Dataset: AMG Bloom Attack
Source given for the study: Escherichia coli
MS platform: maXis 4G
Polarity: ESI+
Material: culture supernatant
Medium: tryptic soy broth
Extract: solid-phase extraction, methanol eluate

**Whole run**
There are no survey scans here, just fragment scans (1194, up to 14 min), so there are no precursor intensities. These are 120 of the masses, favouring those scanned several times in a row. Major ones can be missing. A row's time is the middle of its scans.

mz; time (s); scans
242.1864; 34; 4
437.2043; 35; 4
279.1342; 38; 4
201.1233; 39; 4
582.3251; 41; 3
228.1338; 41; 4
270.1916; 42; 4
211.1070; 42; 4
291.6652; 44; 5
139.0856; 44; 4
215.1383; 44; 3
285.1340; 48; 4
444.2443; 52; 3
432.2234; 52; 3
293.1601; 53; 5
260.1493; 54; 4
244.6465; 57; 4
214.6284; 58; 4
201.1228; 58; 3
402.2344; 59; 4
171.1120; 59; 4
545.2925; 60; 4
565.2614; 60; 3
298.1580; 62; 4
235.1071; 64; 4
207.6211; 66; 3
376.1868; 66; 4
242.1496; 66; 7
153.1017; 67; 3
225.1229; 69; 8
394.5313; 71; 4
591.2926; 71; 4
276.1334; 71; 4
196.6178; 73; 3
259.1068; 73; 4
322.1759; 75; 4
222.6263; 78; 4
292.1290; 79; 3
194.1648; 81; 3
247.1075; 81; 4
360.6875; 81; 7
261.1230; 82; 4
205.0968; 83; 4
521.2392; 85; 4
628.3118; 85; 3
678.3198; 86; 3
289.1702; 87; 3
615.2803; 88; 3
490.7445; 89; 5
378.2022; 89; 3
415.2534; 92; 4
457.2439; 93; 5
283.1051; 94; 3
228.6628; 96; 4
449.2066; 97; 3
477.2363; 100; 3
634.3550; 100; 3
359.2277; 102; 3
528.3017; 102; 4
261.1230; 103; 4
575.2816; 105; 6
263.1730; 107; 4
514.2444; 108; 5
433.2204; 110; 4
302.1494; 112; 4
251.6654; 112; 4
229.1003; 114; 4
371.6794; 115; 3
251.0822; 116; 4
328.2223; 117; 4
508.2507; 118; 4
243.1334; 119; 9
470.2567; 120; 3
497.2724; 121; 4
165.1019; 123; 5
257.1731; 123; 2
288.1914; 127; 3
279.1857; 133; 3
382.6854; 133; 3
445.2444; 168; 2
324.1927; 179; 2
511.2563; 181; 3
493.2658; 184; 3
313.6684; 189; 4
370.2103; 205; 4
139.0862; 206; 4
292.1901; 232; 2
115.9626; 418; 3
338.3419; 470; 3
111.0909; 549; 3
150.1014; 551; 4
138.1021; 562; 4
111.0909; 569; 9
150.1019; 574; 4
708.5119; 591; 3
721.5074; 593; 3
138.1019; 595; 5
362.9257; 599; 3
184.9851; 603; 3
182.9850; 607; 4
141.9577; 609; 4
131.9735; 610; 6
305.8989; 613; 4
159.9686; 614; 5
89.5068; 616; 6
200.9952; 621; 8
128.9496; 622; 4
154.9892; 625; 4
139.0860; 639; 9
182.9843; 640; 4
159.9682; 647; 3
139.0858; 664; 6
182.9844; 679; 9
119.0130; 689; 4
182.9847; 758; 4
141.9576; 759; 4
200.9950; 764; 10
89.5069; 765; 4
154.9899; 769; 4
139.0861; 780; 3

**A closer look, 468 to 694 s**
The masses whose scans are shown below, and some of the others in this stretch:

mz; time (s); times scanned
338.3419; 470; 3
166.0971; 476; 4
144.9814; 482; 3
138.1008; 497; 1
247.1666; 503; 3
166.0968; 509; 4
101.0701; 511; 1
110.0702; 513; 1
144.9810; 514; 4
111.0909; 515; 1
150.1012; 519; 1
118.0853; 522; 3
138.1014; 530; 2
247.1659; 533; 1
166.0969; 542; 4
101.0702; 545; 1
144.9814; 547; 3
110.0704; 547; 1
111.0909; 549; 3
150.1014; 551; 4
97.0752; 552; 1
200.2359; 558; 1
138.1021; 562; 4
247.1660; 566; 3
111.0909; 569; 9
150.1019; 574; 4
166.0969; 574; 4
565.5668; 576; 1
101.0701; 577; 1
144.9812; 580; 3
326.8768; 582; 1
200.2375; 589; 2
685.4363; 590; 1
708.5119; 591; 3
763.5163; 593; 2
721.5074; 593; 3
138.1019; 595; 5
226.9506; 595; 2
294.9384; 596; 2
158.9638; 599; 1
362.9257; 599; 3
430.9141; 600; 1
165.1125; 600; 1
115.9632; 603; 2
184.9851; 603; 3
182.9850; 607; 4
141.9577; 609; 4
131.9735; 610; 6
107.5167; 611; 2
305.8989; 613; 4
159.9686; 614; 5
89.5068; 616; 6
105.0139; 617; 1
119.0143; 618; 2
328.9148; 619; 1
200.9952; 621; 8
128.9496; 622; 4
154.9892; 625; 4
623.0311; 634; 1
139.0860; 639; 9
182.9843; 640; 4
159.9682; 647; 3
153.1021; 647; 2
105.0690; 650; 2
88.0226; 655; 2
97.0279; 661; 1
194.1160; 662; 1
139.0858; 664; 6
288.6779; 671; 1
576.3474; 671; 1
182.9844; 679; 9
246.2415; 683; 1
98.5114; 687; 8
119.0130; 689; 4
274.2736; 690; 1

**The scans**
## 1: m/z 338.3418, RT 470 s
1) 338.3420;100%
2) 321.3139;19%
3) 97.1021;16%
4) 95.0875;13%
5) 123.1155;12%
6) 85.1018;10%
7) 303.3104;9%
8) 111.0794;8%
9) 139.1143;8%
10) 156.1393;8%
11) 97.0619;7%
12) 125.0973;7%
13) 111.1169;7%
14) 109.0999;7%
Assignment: Likely the lipid FA 22:1 amide (C22H43NO, [M+H]+).

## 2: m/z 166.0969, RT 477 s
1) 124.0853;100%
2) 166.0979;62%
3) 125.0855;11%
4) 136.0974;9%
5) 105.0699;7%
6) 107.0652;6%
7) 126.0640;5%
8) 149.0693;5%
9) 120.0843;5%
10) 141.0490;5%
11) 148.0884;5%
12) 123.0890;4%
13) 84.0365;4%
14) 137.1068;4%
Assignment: Ion C8H12N3O+, likely [M+H]+ of C8H11N3O; structure open. Class: Organonitrogen compounds. This scan alone may not settle the call.
Annotated peaks:
  124.0853 = C6H10N3+ (loss of C2H2O)
  149.0693 = C8H9N2O+ (loss of NH3)
  166.0979 = C8H12N3O+ (precursor)
Candidates for C8H11N3O [M+H]+, with the chance of each:
  N-(2,5-dimethylpyrimidin-4-yl)acetamide, CC(=O)Nc1nc(C)ncc1C (in silico): 7%
  N-(2,6-dimethylpyrimidin-4-yl)acetamide, CC(=O)Nc1cc(C)nc(C)n1 (in silico): 6%
  N-(4,6-dimethylpyrimidin-2-yl)acetamide, CC(=O)Nc1nc(C)cc(C)n1: 5%
  something else: 82%

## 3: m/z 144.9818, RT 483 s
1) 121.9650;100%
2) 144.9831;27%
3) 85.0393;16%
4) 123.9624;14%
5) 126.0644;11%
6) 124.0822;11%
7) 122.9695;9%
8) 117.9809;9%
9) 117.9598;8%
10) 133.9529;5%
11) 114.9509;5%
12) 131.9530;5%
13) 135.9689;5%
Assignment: Reads as inorganic or metal-containing ion.

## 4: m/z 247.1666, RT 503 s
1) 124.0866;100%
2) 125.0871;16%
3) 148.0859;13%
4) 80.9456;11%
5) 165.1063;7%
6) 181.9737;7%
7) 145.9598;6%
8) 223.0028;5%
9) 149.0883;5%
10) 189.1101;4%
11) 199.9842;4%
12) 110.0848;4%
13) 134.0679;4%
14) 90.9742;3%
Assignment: Composition C12H19N6+; not identified further. This scan alone may not settle the call.
Annotated peaks:
  124.0866 = C6H10N3+
  148.0859 = C8H10N3+ (loss of C4H9N3)

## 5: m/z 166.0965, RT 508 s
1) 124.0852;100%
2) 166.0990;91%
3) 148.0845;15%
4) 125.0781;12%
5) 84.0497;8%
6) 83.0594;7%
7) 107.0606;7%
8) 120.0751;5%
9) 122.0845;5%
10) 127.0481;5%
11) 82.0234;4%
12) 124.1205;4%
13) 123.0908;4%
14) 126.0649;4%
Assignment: Tentative formulas, best first: C8H12N3O+, score 0.63. The first would be C8H11N3O as [M+H]+. Assuming C8H12N3O+: peaks explained: 124.0852 C6H10N3+, 107.0606 C6H7N2+, 83.0594 C4H7N2+. Precursor loses H2O to 148.0845, C2H2O to 124.0852.

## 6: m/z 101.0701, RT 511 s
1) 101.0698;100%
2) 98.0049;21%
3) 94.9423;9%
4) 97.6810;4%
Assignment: Tentative composition C4H9N2O+. This scan alone may not settle the call.

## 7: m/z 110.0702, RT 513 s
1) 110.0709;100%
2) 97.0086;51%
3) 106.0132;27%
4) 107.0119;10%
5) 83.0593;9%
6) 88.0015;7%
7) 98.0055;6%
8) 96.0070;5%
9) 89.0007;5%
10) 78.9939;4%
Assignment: Composition C5H8N3+; not identified further. This scan alone may not settle the call.

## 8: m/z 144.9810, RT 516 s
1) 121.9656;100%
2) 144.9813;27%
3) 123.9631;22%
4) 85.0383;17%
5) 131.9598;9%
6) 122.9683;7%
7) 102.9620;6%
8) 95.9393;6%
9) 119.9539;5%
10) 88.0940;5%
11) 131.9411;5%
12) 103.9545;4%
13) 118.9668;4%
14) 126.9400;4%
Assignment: Reads as inorganic or metal-containing ion.

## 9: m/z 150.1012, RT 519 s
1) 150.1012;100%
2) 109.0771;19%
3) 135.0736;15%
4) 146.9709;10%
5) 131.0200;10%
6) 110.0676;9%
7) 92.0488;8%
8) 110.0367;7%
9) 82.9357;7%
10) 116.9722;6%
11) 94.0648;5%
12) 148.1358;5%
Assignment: Tentative composition C8H12N3+. This scan alone may not settle the call.

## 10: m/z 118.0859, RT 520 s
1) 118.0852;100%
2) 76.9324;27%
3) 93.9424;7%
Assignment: Tentative composition C5H12NO2+.

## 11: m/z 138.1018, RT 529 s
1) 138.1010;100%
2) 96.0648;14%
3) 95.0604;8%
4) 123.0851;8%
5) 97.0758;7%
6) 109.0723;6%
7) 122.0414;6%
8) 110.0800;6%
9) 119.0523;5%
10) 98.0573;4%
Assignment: Tentative composition C7H12N3+.

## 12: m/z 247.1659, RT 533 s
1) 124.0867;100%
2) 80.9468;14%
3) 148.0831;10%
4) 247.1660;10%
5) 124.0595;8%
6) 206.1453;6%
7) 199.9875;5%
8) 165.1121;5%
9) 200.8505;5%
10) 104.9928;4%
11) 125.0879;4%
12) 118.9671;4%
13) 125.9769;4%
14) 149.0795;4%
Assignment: Tentative composition C12H19N6+. This scan alone may not settle the call.
Annotated peaks:
  124.0867 = C6H10N3+
  165.1121 = C8H13N4+ (loss of C4H6N2)
  247.1660 = C12H19N6+ (precursor)

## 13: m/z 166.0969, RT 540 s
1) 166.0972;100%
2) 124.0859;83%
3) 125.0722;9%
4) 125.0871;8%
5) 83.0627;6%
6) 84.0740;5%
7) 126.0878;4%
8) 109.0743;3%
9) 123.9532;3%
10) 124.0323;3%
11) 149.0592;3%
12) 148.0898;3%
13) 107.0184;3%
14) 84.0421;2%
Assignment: Ion C8H12N3O+, likely [M+H]+ of C8H11N3O; structure open. Class: Organonitrogen compounds. This scan alone may not settle the call.
Annotated peaks:
  109.0743 = C6H9N2+ (loss of C2H3NO)
  124.0859 = C6H10N3+ (loss of C2H2O)
  125.0722 = C6H9N2O+ (loss of C2H3N)
  166.0972 = C8H12N3O+ (precursor)

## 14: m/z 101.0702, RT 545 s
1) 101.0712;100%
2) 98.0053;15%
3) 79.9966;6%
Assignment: Tentative composition C4H9N2O+. This scan alone may not settle the call.

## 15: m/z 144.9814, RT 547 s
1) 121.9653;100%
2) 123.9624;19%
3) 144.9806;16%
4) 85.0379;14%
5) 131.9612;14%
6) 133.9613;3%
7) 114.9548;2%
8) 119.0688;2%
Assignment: Reads as inorganic or metal-containing ion. This scan alone may not settle the call.

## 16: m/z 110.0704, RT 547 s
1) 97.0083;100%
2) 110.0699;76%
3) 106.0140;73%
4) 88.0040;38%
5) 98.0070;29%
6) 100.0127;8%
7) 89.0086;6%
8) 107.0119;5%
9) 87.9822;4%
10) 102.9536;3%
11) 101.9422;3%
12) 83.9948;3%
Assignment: Composition C5H8N3+; not identified further. This scan alone may not settle the call. Much of the strong signal is not assigned to this ion.

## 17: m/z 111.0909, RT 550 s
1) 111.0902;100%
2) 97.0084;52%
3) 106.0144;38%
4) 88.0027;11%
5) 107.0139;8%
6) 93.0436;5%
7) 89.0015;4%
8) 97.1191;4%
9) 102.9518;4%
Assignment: Tentative composition C6H11N2+.

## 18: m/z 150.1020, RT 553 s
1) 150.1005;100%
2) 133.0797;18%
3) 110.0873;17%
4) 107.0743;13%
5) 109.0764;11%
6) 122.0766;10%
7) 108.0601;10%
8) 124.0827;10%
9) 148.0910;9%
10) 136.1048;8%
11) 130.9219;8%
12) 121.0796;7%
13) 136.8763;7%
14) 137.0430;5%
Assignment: Tentative composition C8H12N3+. This scan alone may not settle the call.

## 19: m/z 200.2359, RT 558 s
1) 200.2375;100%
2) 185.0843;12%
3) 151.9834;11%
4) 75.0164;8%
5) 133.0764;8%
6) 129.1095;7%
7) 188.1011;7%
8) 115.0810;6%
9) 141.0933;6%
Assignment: Tentative composition C13H30N+. This scan alone may not settle the call.

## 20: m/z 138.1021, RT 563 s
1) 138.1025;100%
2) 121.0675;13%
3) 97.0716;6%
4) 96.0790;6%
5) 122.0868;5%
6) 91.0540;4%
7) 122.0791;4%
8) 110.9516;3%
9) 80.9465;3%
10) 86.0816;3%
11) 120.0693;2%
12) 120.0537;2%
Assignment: Composition C7H12N3+; not identified further. This scan alone may not settle the call.

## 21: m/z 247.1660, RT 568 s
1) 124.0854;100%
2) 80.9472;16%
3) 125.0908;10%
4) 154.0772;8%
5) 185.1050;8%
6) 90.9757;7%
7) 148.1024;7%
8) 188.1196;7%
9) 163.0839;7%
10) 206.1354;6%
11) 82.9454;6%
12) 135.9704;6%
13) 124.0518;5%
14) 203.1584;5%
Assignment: Composition C12H19N6+; not identified further. This scan alone may not settle the call.
Annotated peaks:
  124.0854 = C6H10N3+
  188.1196 = C11H14N3+ (loss of CH5N3)

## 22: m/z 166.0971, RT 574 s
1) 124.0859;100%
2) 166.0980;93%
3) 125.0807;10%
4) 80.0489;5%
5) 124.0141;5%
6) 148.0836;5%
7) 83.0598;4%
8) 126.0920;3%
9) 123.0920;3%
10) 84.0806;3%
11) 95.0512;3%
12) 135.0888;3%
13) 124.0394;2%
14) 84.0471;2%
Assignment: Ion C8H12N3O+, likely [M+H]+ of C8H11N3O; structure open.
Annotated peaks:
  80.0489 = C5H6N+ (loss of C3H6N2O)
  83.0598 = C4H7N2+ (loss of C4H5NO)
  124.0859 = C6H10N3+ (loss of C2H2O)
  166.0980 = C8H12N3O+ (precursor)
Candidates for C8H11N3O [M+H]+, with the chance of each:
  N-(2,5-dimethylpyrimidin-4-yl)acetamide, CC(=O)Nc1nc(C)ncc1C (in silico): 9%
  CC(=O)Nc1cnc(C)nc1C (in silico): 4%
  CC(=O)Nc1nc(C)cnc1C (in silico): 4%
  something else: 83%

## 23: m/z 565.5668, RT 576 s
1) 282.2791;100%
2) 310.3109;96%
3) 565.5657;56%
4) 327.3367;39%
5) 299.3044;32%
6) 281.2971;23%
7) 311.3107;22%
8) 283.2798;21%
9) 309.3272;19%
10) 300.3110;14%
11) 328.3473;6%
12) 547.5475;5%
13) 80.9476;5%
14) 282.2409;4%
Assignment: [M+H]+ of C36H72N2O2; probably N-[2-(hexadecanoylamino)ethyl]octadecanamide, CCCCCCCCCCCCCCCCCC(=O)NCCNC(=O)CCCCCCCCCCCCCCC or a near isomer.
Annotated peaks:
  281.2971 = C18H37N2+
  282.2409 = C17H32NO2+
  282.2791 = C18H36NO+
  299.3044 = C18H39N2O+
  309.3272 = C20H41N2+
  310.3109 = C20H40NO+
  327.3367 = C20H43N2O+
  565.5657 = C36H73N2O2+ (precursor)

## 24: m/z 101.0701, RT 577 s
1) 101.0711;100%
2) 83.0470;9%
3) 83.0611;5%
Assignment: Composition C4H9N2O+; not identified further.

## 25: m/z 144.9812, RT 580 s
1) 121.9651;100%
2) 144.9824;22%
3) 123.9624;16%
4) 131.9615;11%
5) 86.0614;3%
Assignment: Reads as inorganic or metal-containing ion.

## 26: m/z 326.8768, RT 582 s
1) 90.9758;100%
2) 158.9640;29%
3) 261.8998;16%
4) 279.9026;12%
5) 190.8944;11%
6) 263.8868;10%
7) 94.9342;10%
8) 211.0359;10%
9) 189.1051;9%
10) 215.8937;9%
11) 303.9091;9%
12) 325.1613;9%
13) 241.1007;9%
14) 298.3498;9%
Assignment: Reads as inorganic or metal-containing ion. This scan alone may not settle the call.

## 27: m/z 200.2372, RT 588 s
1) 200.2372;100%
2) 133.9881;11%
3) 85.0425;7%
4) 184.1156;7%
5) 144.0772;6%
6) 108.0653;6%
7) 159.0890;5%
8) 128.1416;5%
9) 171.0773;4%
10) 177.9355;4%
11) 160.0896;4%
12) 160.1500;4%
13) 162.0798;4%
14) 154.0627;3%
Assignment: Tentative composition C13H30N+. This scan alone may not settle the call.

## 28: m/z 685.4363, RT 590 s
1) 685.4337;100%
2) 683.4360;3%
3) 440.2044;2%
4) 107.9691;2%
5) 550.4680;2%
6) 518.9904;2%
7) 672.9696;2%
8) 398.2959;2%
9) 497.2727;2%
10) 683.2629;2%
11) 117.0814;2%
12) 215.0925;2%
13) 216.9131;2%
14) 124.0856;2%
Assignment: Tentative composition C42H63NaO4P+. Another ion of the same compound would help confirm this.

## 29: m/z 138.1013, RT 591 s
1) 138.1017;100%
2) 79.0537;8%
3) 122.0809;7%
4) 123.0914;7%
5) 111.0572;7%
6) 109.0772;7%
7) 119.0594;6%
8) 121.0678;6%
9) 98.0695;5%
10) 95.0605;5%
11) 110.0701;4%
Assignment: Tentative composition C7H12N3+. This scan alone may not settle the call.

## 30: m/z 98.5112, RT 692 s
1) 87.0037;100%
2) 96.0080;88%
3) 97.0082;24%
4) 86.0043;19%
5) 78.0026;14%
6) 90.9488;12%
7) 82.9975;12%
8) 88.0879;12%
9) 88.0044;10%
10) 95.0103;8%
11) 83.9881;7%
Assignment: No annotation.

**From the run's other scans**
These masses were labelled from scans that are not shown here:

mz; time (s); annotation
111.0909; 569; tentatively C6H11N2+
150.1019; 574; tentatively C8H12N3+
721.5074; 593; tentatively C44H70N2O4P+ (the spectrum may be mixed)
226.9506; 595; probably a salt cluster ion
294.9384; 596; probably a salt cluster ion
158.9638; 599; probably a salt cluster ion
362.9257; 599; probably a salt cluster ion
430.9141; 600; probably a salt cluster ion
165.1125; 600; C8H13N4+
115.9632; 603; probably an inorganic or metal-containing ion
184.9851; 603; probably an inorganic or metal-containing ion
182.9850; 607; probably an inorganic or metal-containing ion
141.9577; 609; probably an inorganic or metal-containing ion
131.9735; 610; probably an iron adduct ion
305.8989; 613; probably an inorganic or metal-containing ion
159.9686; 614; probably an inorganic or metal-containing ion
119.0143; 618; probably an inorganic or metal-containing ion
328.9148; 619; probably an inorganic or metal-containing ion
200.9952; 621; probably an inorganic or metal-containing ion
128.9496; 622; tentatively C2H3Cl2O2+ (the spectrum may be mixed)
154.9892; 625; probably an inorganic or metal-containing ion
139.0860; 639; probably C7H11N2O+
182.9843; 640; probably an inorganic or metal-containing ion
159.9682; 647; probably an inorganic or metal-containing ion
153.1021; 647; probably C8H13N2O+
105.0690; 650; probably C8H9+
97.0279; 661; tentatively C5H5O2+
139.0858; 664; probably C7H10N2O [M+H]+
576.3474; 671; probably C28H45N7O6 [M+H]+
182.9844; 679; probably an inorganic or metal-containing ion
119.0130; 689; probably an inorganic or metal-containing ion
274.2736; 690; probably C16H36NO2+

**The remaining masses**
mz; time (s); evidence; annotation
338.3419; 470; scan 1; likely FA 22:1 amide, C22H43NO [M+H]+, usually a lab contaminant
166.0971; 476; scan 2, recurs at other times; probably C8H11N3O [M+H]+ (perhaps background, or a peak's tail)
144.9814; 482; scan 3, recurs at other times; probably an inorganic or metal-containing ion (perhaps background, or a peak's tail)
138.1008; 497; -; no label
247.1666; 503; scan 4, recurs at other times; probably C12H19N6+ (perhaps background, or a peak's tail)
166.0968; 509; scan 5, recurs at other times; no label (perhaps background, or a peak's tail)
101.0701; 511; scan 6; tentatively C4H9N2O+
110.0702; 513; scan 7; probably C5H8N3+
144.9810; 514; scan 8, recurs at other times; probably an inorganic or metal-containing ion (perhaps background, or a peak's tail)
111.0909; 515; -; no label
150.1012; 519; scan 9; tentatively C8H12N3+
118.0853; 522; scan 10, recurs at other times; tentatively C5H12NO2+ (perhaps background, or a peak's tail)
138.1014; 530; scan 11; tentatively C7H12N3+
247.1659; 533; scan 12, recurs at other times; tentatively C12H19N6+ (perhaps background, or a peak's tail)
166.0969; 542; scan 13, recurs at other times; probably C8H11N3O [M+H]+ (perhaps background, or a peak's tail)
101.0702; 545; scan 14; tentatively C4H9N2O+
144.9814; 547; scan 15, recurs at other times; probably an inorganic or metal-containing ion (perhaps background, or a peak's tail)
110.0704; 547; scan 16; probably C5H8N3+ (the spectrum may be mixed)
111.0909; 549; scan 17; tentatively C6H11N2+
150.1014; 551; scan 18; tentatively C8H12N3+
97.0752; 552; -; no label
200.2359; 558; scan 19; tentatively C13H30N+
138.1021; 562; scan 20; probably C7H12N3+
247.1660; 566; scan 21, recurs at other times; probably C12H19N6+ (perhaps background, or a peak's tail)
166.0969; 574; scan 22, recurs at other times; probably C8H11N3O [M+H]+ (perhaps background, or a peak's tail)
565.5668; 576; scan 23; likely N-[2-(hexadecanoylamino)ethyl]octadecanamide or an isomer, C36H72N2O2 [M+H]+, usually a lab contaminant
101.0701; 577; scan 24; probably C4H9N2O+
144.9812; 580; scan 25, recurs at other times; probably an inorganic or metal-containing ion (perhaps background, or a peak's tail)
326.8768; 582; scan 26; probably an inorganic or metal-containing ion
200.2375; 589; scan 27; tentatively C13H30N+
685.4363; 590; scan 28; tentatively C42H63NaO4P+
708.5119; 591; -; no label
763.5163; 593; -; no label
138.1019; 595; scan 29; tentatively C7H12N3+
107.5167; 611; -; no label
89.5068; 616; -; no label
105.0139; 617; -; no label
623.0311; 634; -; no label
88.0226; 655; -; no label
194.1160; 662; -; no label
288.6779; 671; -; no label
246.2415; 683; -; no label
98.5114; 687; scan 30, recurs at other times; no label (perhaps background, or a peak's tail)